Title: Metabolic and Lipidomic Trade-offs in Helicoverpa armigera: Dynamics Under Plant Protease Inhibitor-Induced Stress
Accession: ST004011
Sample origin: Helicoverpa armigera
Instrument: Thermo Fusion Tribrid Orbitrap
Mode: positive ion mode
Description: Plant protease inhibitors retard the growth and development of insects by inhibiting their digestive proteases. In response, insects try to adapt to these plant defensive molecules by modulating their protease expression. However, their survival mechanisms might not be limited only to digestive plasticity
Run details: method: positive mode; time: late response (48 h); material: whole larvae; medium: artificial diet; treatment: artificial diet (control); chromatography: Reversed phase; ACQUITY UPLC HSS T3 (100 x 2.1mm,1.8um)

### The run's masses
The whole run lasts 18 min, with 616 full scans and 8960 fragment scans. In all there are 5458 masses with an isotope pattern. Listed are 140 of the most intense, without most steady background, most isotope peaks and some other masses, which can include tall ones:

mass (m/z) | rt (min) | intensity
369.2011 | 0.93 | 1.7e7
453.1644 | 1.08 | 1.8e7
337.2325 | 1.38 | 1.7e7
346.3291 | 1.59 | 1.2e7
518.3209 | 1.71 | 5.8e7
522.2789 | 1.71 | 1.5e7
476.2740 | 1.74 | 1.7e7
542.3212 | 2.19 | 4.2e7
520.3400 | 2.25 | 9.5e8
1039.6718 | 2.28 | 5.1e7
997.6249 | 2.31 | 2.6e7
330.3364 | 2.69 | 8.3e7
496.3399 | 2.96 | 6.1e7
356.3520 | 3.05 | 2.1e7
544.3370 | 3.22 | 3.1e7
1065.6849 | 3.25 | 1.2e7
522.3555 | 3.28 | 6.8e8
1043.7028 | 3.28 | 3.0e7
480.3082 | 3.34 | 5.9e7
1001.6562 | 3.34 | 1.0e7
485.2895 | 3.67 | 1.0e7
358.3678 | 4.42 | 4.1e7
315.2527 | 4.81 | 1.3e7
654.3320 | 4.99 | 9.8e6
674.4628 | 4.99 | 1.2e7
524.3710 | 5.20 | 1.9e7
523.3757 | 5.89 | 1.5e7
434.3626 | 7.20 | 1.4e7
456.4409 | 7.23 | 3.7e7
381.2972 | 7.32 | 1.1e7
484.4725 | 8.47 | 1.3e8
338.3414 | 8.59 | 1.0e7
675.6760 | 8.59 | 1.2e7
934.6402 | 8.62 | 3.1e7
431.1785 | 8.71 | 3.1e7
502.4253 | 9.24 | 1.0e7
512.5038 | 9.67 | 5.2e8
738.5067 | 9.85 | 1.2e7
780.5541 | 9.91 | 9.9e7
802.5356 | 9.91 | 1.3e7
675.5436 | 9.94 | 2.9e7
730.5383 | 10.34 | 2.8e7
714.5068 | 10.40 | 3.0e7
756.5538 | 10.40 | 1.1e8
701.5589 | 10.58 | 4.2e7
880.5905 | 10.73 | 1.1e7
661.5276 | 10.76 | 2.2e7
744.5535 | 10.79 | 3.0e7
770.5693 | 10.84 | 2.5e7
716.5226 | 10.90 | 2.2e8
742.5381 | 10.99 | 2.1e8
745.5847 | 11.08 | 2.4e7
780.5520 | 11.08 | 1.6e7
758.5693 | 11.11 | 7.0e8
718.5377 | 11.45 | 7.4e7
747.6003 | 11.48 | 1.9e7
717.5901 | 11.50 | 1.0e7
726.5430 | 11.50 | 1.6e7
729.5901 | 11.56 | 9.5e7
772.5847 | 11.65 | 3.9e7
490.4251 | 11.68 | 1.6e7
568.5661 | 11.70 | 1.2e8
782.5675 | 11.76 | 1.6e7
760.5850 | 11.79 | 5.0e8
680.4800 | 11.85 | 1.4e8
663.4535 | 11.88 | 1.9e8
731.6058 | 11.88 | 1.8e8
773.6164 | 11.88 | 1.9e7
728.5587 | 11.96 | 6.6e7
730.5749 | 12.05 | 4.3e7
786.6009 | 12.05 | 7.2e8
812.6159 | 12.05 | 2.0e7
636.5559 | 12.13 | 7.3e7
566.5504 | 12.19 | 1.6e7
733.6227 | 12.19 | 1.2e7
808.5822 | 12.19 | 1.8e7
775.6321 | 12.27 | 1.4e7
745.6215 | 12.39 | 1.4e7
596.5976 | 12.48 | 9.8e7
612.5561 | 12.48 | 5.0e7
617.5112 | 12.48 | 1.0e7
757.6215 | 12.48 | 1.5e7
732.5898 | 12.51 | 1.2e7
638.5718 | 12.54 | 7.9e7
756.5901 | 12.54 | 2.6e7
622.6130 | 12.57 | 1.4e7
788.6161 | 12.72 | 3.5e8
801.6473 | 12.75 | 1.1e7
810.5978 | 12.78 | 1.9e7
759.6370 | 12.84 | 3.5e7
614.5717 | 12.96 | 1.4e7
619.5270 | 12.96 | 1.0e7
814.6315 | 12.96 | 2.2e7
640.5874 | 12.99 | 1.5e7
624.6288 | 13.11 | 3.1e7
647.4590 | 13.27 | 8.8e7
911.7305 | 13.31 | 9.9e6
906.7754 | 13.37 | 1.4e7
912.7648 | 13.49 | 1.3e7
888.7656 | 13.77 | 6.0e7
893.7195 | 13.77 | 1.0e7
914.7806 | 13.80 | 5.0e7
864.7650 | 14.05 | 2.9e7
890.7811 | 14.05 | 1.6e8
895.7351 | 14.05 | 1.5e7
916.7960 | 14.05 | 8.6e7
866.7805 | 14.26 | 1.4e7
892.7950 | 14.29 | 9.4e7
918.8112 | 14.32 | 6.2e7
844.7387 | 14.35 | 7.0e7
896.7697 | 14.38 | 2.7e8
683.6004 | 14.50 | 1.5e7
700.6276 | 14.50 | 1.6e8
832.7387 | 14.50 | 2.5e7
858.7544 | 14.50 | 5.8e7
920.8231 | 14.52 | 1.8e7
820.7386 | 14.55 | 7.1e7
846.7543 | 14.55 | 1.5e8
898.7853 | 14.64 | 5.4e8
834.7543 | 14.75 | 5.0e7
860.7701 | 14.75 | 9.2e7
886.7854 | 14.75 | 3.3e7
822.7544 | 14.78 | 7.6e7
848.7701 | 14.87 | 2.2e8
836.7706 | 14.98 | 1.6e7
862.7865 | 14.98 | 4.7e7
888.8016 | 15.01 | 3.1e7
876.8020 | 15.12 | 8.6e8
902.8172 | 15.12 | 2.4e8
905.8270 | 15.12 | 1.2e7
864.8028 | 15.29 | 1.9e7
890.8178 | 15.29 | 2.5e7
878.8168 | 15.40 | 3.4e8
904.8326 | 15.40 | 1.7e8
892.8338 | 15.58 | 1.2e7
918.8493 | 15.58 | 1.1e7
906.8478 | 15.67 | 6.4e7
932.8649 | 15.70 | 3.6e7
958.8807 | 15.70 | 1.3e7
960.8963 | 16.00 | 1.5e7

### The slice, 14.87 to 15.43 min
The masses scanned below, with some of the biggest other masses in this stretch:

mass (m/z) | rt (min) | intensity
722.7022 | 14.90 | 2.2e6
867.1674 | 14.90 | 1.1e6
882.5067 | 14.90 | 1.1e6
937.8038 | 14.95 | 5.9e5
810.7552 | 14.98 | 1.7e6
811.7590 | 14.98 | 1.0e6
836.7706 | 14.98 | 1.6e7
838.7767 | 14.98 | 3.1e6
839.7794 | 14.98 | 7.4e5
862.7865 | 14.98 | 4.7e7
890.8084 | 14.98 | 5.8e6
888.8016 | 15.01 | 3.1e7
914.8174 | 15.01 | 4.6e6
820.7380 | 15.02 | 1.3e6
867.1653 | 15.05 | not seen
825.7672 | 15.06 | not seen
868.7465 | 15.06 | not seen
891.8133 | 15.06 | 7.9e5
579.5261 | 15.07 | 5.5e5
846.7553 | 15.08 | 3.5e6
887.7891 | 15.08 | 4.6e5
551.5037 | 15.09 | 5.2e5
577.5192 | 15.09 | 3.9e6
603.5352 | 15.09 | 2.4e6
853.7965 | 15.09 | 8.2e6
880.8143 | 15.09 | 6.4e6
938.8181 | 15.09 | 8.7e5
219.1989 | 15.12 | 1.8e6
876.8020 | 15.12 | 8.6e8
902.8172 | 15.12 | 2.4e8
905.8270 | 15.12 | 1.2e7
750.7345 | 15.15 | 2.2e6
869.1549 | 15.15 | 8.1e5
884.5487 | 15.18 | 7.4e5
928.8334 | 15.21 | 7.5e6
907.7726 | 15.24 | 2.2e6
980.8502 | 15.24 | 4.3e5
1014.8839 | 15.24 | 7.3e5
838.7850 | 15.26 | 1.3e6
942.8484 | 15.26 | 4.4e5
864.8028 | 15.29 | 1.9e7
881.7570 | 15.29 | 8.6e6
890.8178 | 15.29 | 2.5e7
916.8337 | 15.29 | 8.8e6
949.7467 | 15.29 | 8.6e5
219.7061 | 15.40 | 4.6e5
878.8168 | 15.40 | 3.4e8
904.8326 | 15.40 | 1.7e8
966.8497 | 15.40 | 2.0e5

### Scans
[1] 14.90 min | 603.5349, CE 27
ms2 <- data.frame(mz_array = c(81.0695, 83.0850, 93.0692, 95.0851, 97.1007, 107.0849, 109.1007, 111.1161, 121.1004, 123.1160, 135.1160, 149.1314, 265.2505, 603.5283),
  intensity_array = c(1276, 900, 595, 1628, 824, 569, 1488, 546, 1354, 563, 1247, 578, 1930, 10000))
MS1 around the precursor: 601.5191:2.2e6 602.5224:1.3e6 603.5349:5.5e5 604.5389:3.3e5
The ion is C39H71O4+. Class: Glycerolipids.
Peak assignments: 603.5283 = precursor | 265.2505 = C18H33O+ | 149.1314 = C11H17+ | 135.1160 = C10H15+ | 123.1160 = C9H15+ | 121.1004 = C9H13+ | 111.1161 = C8H15+ | 109.1007 = C8H13+ | 107.0849 = C8H11+ | 97.1007 = C7H13+ | 95.0851 = C7H11+ | 93.0692 = C7H9+ | 83.0850 = C6H11+ | 81.0695 = C6H9+

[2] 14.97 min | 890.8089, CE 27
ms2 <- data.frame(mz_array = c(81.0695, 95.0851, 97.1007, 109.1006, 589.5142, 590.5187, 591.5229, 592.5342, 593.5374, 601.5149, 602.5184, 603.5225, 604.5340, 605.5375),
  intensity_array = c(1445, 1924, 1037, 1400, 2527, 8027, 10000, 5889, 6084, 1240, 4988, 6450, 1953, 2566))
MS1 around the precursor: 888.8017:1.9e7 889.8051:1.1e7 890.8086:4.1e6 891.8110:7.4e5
The ion is C56H106NO6+. The selected precursor is its M+2 isotope peak.

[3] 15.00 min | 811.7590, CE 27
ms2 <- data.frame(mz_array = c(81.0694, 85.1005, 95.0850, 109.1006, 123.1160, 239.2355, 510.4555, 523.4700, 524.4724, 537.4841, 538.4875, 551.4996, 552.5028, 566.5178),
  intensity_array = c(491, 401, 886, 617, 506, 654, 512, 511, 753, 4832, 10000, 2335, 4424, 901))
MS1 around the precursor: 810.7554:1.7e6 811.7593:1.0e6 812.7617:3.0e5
Best ion formula, uncertain: C50H100NO6+. The selected precursor is its M+1 isotope peak.

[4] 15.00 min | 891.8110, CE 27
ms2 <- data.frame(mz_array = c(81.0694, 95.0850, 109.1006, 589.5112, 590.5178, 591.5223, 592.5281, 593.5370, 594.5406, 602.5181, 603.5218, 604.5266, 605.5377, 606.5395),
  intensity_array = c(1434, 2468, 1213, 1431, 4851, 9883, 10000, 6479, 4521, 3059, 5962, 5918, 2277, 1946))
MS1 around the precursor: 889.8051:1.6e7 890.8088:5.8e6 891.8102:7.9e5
By mass alone: 109.1006 C8H13+, 95.0850 C7H11+, 81.0694 C6H9+. No confident formula. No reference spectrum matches. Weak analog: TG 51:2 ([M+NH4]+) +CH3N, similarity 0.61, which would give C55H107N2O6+.

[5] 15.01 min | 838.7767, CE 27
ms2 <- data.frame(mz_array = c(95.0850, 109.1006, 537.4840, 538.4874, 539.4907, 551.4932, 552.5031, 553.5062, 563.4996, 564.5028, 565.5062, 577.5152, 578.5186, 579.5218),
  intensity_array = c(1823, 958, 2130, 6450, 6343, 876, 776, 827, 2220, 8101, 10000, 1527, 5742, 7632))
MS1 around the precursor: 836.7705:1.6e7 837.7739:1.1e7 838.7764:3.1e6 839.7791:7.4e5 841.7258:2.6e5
The ion is C52H102NO6+. The selected precursor is its M+2 isotope peak.

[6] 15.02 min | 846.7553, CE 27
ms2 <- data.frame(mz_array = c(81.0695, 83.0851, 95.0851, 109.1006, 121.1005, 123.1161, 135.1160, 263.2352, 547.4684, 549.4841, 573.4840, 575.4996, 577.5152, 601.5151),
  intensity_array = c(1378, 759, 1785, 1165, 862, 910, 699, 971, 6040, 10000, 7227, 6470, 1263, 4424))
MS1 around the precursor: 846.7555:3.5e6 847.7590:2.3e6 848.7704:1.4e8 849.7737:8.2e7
Lipid: TG 50:3 (C53H96O6, [M+NH4]+). Sum composition; the individual chains are not resolved.
Peak assignments: 601.5151 = C39H69O4+ | 577.5152 = C37H69O4+ | 575.4996 = C37H67O4+ | 573.4840 = C37H65O4+ | 549.4841 = C35H65O4+ | 547.4684 = C35H63O4+ | 263.2352 = C18H31O+ | 135.1160 = C10H15+ | 123.1161 = C9H15+ | 121.1005 = C9H13+ | 109.1006 = C8H13+ | 95.0851 = C7H11+ | 83.0851 = C6H11+ | 81.0695 = C6H9+

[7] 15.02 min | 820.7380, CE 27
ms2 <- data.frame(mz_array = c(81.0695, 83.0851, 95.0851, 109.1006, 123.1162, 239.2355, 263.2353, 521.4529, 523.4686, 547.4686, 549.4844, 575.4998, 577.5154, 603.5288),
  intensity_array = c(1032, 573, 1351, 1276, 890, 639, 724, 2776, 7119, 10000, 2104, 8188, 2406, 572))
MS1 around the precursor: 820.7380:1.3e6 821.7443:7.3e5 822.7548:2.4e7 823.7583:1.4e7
Lipid: TG 48:2 (C51H94O6, [M+NH4]+).
Peak assignments: 603.5288 = C39H71O4+ | 577.5154 = C37H69O4+ | 575.4998 = C37H67O4+ | 549.4844 = C35H65O4+ | 547.4686 = C35H63O4+ | 523.4686 = C33H63O4+ | 521.4529 = C33H61O4+ | 263.2353 = C18H31O+ | 239.2355 = C16H31O+ | 123.1162 = C9H15+ | 109.1006 = C8H13+ | 95.0851 = C7H11+ | 83.0851 = C6H11+ | 81.0695 = C6H9+

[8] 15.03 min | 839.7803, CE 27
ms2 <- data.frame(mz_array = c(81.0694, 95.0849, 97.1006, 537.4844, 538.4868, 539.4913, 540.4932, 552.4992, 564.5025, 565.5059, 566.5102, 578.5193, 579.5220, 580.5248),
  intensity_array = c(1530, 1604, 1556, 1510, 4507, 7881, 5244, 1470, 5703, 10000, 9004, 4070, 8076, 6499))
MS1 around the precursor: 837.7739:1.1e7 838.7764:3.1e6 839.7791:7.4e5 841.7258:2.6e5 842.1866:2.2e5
The ion is C51H103N2O6+. Another ion of the same compound would help confirm this.
Peak assignments: 580.5248 = C36H70NO4+ | 566.5102 = C35H68NO4+ | 540.4932 = C33H66NO4+ | 537.4844 = C34H65O4+ | 97.1006 = C7H13+ | 95.0849 = C7H11+ | 81.0694 = C6H9+

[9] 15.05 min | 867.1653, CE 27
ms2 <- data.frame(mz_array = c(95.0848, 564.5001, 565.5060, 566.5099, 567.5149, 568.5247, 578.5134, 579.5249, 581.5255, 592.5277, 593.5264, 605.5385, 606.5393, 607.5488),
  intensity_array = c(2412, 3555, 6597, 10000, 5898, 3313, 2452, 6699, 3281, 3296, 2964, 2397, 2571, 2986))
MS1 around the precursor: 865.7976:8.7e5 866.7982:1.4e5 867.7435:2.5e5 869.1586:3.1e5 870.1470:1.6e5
By mass alone: 95.0848 C7H11+. No confident formula. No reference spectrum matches.

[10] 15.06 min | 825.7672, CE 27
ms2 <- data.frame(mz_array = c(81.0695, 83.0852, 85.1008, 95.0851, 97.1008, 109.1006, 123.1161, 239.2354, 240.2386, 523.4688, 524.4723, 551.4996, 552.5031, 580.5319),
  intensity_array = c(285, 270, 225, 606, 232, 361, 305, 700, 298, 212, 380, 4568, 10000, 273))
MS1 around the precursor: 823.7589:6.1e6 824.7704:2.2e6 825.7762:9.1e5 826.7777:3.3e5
Best ion formula, uncertain: C50H101N2O6+. Another ion of the same compound would help confirm this.

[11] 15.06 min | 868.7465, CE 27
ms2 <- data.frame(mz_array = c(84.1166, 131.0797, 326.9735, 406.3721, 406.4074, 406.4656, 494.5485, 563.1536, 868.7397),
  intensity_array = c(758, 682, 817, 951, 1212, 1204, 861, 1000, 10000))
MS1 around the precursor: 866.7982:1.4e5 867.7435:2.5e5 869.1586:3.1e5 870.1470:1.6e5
Best ion formula, uncertain: C56H99O6+. The selected precursor is its M+1 isotope peak.

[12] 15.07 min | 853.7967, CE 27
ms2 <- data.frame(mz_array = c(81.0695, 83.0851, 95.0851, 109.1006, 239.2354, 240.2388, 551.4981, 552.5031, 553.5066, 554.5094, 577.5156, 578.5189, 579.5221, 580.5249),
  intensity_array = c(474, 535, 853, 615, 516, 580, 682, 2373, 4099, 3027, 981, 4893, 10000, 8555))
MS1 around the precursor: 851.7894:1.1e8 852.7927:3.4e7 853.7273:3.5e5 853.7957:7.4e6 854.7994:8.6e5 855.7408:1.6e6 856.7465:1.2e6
By mass alone: 109.1006 C8H13+, 95.0851 C7H11+, 83.0851 C6H11+. No confident formula. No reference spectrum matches.

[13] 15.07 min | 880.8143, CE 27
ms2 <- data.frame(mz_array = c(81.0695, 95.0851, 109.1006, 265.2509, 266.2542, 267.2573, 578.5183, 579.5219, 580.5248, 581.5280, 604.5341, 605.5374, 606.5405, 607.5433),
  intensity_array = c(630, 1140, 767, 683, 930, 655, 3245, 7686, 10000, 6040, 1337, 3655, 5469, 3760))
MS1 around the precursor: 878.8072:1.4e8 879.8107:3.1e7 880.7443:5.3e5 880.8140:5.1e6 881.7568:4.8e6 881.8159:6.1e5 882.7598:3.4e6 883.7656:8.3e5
By mass alone: 109.1006 C8H13+, 95.0851 C7H11+, 81.0695 C6H9+. No confident formula. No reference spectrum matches.

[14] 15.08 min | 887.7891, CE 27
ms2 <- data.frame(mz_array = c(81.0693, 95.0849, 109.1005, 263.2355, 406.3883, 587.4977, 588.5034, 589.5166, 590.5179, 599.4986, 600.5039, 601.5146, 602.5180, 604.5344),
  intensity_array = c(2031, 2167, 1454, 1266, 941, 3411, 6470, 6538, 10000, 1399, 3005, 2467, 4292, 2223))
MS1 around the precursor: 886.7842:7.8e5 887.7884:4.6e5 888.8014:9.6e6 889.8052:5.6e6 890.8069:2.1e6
The ion is C56H104NO6+. The selected precursor is its M+1 isotope peak.

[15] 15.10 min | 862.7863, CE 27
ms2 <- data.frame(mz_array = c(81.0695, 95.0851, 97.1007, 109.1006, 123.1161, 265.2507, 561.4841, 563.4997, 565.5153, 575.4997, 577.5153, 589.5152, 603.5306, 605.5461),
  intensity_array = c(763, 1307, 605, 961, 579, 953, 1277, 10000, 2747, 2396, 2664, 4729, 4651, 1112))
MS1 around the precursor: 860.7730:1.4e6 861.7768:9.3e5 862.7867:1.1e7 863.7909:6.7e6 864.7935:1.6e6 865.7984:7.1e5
Level 3: TG 51:2 | C54H100O6 | [M+NH4]+.
Peak assignments: 605.5461 = C39H73O4+ | 603.5306 = C39H71O4+ | 589.5152 = C38H69O4+ | 577.5153 = C37H69O4+ | 575.4997 = C37H67O4+ | 565.5153 = C36H69O4+ | 563.4997 = C36H67O4+ | 561.4841 = C36H65O4+ | 265.2507 = C18H33O+ | 123.1161 = C9H15+ | 109.1006 = C8H13+ | 97.1007 = C7H13+ | 95.0851 = C7H11+ | 81.0695 = C6H9+

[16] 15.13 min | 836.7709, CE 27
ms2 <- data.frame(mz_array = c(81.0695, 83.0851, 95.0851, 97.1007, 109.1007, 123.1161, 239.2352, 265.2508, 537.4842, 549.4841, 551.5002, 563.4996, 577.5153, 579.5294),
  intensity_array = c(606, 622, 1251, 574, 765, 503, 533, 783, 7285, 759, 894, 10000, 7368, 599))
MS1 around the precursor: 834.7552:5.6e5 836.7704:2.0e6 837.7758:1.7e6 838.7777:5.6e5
Lipid: TG 49:1 (C52H98O6, [M+NH4]+).
Peak assignments: 579.5294 = C37H71O4+ | 577.5153 = C37H69O4+ | 563.4996 = C36H67O4+ | 551.5002 = C35H67O4+ | 549.4841 = C35H65O4+ | 537.4842 = C34H65O4+ | 265.2508 = C18H33O+ | 239.2352 = C16H31O+ | 123.1161 = C9H15+ | 109.1007 = C8H13+ | 97.1007 = C7H13+ | 95.0851 = C7H11+ | 83.0851 = C6H11+ | 81.0695 = C6H9+

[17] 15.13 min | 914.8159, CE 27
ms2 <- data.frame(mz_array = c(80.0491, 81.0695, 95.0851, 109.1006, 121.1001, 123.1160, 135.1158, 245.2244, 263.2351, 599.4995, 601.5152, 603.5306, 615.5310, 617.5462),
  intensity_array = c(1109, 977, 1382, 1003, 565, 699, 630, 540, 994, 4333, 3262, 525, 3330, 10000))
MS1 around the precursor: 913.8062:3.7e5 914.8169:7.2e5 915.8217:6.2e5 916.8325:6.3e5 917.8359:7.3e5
Level 3: TG 55:4 | C58H104O6 | [M+NH4]+. Only the total of carbons and double bonds is known.
Peak assignments: 617.5462 = C40H73O4+ | 615.5310 = C40H71O4+ | 603.5306 = C39H71O4+ | 601.5152 = C39H69O4+ | 599.4995 = C39H67O4+ | 263.2351 = C18H31O+ | 245.2244 = C18H29+ | 135.1158 = C10H15+ | 123.1160 = C9H15+ | 121.1001 = C9H13+ | 109.1006 = C8H13+ | 95.0851 = C7H11+ | 81.0695 = C6H9+ | 80.0491 = C5H6N+

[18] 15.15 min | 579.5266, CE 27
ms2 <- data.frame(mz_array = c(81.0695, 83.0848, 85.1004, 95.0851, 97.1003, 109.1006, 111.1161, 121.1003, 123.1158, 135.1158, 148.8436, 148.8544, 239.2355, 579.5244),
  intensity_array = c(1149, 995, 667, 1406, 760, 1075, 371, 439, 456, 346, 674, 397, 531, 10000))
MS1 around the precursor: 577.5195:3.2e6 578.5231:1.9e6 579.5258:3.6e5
Best ion formula, uncertain: C37H69O4+.

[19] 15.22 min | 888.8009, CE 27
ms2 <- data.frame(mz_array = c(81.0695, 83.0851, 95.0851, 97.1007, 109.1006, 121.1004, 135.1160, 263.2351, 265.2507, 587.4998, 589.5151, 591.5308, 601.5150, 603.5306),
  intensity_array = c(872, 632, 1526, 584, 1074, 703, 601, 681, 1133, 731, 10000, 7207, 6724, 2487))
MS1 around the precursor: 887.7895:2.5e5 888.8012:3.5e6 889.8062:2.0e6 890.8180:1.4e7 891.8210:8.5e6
Level 3: TG 53:3 | C56H102O6 | [M+NH4]+. Only the total of carbons and double bonds is known.
Peak assignments: 603.5306 = C39H71O4+ | 601.5150 = C39H69O4+ | 591.5308 = C38H71O4+ | 589.5151 = C38H69O4+ | 587.4998 = C38H67O4+ | 265.2507 = C18H33O+ | 263.2351 = C18H31O+ | 135.1160 = C10H15+ | 121.1004 = C9H13+ | 109.1006 = C8H13+ | 97.1007 = C7H13+ | 95.0851 = C7H11+ | 83.0851 = C6H11+ | 81.0695 = C6H9+

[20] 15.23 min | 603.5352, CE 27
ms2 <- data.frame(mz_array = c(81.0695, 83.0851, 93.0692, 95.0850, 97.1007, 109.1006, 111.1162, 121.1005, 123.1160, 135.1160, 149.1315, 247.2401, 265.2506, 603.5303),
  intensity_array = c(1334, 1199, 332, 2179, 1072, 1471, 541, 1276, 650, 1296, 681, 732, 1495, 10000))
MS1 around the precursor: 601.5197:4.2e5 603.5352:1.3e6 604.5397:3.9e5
The ion is C39H71O4+. Class: Glycerolipids.
Peak assignments: 603.5303 = precursor | 265.2506 = C18H33O+ | 247.2401 = C18H31+ | 149.1315 = C11H17+ | 135.1160 = C10H15+ | 123.1160 = C9H15+ | 121.1005 = C9H13+ | 111.1162 = C8H15+ | 109.1006 = C8H13+ | 97.1007 = C7H13+ | 95.0850 = C7H11+ | 93.0692 = C7H9+ | 83.0851 = C6H11+ | 81.0695 = C6H9+

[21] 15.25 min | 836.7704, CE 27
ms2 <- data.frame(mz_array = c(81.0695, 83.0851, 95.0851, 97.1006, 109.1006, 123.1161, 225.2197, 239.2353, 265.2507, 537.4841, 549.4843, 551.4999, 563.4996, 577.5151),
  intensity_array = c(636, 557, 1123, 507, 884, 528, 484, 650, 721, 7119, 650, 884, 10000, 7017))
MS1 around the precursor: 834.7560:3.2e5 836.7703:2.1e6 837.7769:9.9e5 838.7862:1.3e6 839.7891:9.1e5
triacylglycerol; TG 49:1; C52H98O6; [M+NH4]+.
Peak assignments: 577.5151 = C37H69O4+ | 563.4996 = C36H67O4+ | 551.4999 = C35H67O4+ | 549.4843 = C35H65O4+ | 537.4841 = C34H65O4+ | 265.2507 = C18H33O+ | 239.2353 = C16H31O+ | 225.2197 = C15H29O+ | 123.1161 = C9H15+ | 109.1006 = C8H13+ | 97.1006 = C7H13+ | 95.0851 = C7H11+ | 83.0851 = C6H11+ | 81.0695 = C6H9+

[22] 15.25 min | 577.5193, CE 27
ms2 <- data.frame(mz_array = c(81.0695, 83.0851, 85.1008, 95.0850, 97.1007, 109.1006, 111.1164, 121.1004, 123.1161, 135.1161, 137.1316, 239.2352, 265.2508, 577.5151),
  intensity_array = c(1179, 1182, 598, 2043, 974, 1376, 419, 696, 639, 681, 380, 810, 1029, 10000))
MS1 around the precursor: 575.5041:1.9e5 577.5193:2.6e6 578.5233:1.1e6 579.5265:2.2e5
The ion is C37H69O4+. Class: Glycerolipids.
Peak assignments: 577.5151 = precursor | 265.2508 = C18H33O+ | 239.2352 = C16H31O+ | 137.1316 = C10H17+ | 135.1161 = C10H15+ | 123.1161 = C9H15+ | 121.1004 = C9H13+ | 111.1164 = C8H15+ | 109.1006 = C8H13+ | 97.1007 = C7H13+ | 95.0850 = C7H11+ | 85.1008 = C6H13+ | 83.0851 = C6H11+ | 81.0695 = C6H9+

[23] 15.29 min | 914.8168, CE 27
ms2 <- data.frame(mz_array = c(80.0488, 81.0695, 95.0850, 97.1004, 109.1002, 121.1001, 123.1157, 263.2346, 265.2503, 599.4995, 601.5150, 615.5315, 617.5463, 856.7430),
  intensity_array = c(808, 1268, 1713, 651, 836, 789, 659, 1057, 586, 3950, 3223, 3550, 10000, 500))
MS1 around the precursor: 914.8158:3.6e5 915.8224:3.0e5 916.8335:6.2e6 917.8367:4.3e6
triacylglycerol; TG 55:4; C58H104O6; [M+NH4]+.
Peak assignments: 617.5463 = C40H73O4+ | 615.5315 = C40H71O4+ | 601.5150 = C39H69O4+ | 599.4995 = C39H67O4+ | 265.2503 = C18H33O+ | 263.2346 = C18H31O+ | 123.1157 = C9H15+ | 121.1001 = C9H13+ | 109.1002 = C8H13+ | 97.1004 = C7H13+ | 95.0850 = C7H11+ | 81.0695 = C6H9+ | 80.0488 = C5H6N+

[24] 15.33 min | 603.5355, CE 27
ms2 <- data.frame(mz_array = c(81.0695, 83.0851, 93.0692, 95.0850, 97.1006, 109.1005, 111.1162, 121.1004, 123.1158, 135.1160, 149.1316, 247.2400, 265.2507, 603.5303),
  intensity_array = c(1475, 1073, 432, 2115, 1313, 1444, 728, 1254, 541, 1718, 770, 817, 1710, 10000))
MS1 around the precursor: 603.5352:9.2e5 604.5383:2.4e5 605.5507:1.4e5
The ion is C39H71O4+. Class: Glycerolipids.
Peak assignments: 603.5303 = precursor | 265.2507 = C18H33O+ | 247.2400 = C18H31+ | 149.1316 = C11H17+ | 135.1160 = C10H15+ | 123.1158 = C9H15+ | 121.1004 = C9H13+ | 111.1162 = C8H15+ | 109.1005 = C8H13+ | 97.1006 = C7H13+ | 95.0850 = C7H11+ | 93.0692 = C7H9+ | 83.0851 = C6H11+ | 81.0695 = C6H9+

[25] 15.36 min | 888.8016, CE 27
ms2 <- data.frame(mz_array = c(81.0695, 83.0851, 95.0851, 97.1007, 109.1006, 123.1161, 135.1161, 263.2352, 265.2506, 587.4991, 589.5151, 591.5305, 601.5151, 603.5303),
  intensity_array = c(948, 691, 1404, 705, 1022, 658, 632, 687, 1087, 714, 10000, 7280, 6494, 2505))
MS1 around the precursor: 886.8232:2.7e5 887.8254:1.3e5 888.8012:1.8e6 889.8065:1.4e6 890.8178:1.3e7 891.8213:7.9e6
Level 3: TG 53:3 | C56H102O6 | [M+NH4]+.
Peak assignments: 603.5303 = C39H71O4+ | 601.5151 = C39H69O4+ | 591.5305 = C38H71O4+ | 589.5151 = C38H69O4+ | 587.4991 = C38H67O4+ | 265.2506 = C18H33O+ | 263.2352 = C18H31O+ | 135.1161 = C10H15+ | 123.1161 = C9H15+ | 109.1006 = C8H13+ | 97.1007 = C7H13+ | 95.0851 = C7H11+ | 83.0851 = C6H11+ | 81.0695 = C6H9+

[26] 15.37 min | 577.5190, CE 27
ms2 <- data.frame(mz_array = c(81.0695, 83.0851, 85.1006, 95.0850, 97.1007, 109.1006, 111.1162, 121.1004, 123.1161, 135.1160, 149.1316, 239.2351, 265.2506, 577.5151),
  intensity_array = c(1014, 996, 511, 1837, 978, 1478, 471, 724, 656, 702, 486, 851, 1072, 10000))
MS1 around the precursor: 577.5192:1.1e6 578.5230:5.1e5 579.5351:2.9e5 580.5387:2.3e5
The ion is C37H69O4+. Class: Glycerolipids.
Peak assignments: 577.5151 = precursor | 265.2506 = C18H33O+ | 239.2351 = C16H31O+ | 149.1316 = C11H17+ | 135.1160 = C10H15+ | 123.1161 = C9H15+ | 121.1004 = C9H13+ | 111.1162 = C8H15+ | 109.1006 = C8H13+ | 97.1007 = C7H13+ | 95.0850 = C7H11+ | 85.1006 = C6H13+ | 83.0851 = C6H11+ | 81.0695 = C6H9+

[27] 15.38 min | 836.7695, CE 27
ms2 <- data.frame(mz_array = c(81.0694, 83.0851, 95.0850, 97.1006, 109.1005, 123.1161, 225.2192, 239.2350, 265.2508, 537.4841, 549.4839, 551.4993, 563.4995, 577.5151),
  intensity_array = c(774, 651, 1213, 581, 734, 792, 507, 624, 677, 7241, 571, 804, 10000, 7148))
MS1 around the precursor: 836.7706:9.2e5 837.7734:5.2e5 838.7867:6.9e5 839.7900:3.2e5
triacylglycerol; TG 49:1; C52H98O6; [M+NH4]+.
Peak assignments: 577.5151 = C37H69O4+ | 563.4995 = C36H67O4+ | 551.4993 = C35H67O4+ | 549.4839 = C35H65O4+ | 537.4841 = C34H65O4+ | 265.2508 = C18H33O+ | 239.2350 = C16H31O+ | 225.2192 = C15H29O+ | 123.1161 = C9H15+ | 109.1005 = C8H13+ | 97.1006 = C7H13+ | 95.0850 = C7H11+ | 83.0851 = C6H11+ | 81.0694 = C6H9+

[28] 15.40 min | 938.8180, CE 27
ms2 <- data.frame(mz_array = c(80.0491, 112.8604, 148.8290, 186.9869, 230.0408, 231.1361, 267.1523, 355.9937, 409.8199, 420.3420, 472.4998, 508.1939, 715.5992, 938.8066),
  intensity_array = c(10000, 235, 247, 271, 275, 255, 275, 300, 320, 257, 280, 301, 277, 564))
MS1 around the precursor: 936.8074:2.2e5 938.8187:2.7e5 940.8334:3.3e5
The ion is C58H109NNaO6+. Another ion of the same compound would help confirm this.
Peak assignments: 938.8066 = precursor | 80.0491 = C5H6N+

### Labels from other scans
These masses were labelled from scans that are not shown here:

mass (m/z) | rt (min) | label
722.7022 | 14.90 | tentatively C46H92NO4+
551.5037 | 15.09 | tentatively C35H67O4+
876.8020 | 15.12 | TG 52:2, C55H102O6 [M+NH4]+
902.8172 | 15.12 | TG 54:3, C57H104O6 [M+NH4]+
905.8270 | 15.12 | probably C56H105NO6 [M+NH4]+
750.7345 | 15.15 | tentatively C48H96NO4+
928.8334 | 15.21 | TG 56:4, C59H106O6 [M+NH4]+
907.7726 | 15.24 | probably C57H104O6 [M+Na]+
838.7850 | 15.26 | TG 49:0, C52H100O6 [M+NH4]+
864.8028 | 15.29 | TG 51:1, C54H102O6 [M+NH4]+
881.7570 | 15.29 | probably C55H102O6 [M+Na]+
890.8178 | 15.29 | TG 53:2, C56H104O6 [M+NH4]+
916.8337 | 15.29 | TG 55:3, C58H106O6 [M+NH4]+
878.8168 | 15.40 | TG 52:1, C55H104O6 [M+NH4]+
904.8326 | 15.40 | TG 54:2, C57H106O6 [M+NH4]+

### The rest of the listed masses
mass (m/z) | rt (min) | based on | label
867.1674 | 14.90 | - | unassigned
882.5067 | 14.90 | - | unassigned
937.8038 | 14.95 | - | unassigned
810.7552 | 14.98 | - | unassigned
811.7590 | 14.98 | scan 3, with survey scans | probably an isotope peak of 810.7552
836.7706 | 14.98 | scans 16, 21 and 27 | TG 49:1, C52H98O6 [M+NH4]+
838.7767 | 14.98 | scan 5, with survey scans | probably an isotope peak of 836.7706
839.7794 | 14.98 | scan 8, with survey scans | probably an isotope peak of 836.7706, and not the ion that its scan alone suggests
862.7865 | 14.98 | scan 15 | TG 51:2, C54H100O6 [M+NH4]+
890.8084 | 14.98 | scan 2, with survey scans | probably an isotope peak of 888.8016
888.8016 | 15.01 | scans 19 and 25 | TG 53:3, C56H102O6 [M+NH4]+
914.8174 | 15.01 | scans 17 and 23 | TG 55:4, C58H104O6 [M+NH4]+
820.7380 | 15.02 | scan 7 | TG 48:2, C51H94O6 [M+NH4]+
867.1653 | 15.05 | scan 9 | unassigned
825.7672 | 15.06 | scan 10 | tentatively C50H101N2O6+ (not in the survey scan, so doubtful)
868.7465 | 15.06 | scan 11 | perhaps an isotope peak of C56H99O6+ (not in the survey scan, so doubtful)
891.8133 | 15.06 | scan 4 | unassigned
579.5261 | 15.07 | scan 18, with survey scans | probably an isotope peak of 577.5192
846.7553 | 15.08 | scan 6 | TG 50:3, C53H96O6 [M+NH4]+
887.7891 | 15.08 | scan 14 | perhaps an isotope peak of C56H104NO6+
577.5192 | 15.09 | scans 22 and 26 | C37H69O4+
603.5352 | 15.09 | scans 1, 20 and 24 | C39H71O4+
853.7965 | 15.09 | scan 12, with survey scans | probably an isotope peak of 850.7866
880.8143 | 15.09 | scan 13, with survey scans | probably an isotope peak of 876.8020
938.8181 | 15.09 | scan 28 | probably C58H109NNaO6+
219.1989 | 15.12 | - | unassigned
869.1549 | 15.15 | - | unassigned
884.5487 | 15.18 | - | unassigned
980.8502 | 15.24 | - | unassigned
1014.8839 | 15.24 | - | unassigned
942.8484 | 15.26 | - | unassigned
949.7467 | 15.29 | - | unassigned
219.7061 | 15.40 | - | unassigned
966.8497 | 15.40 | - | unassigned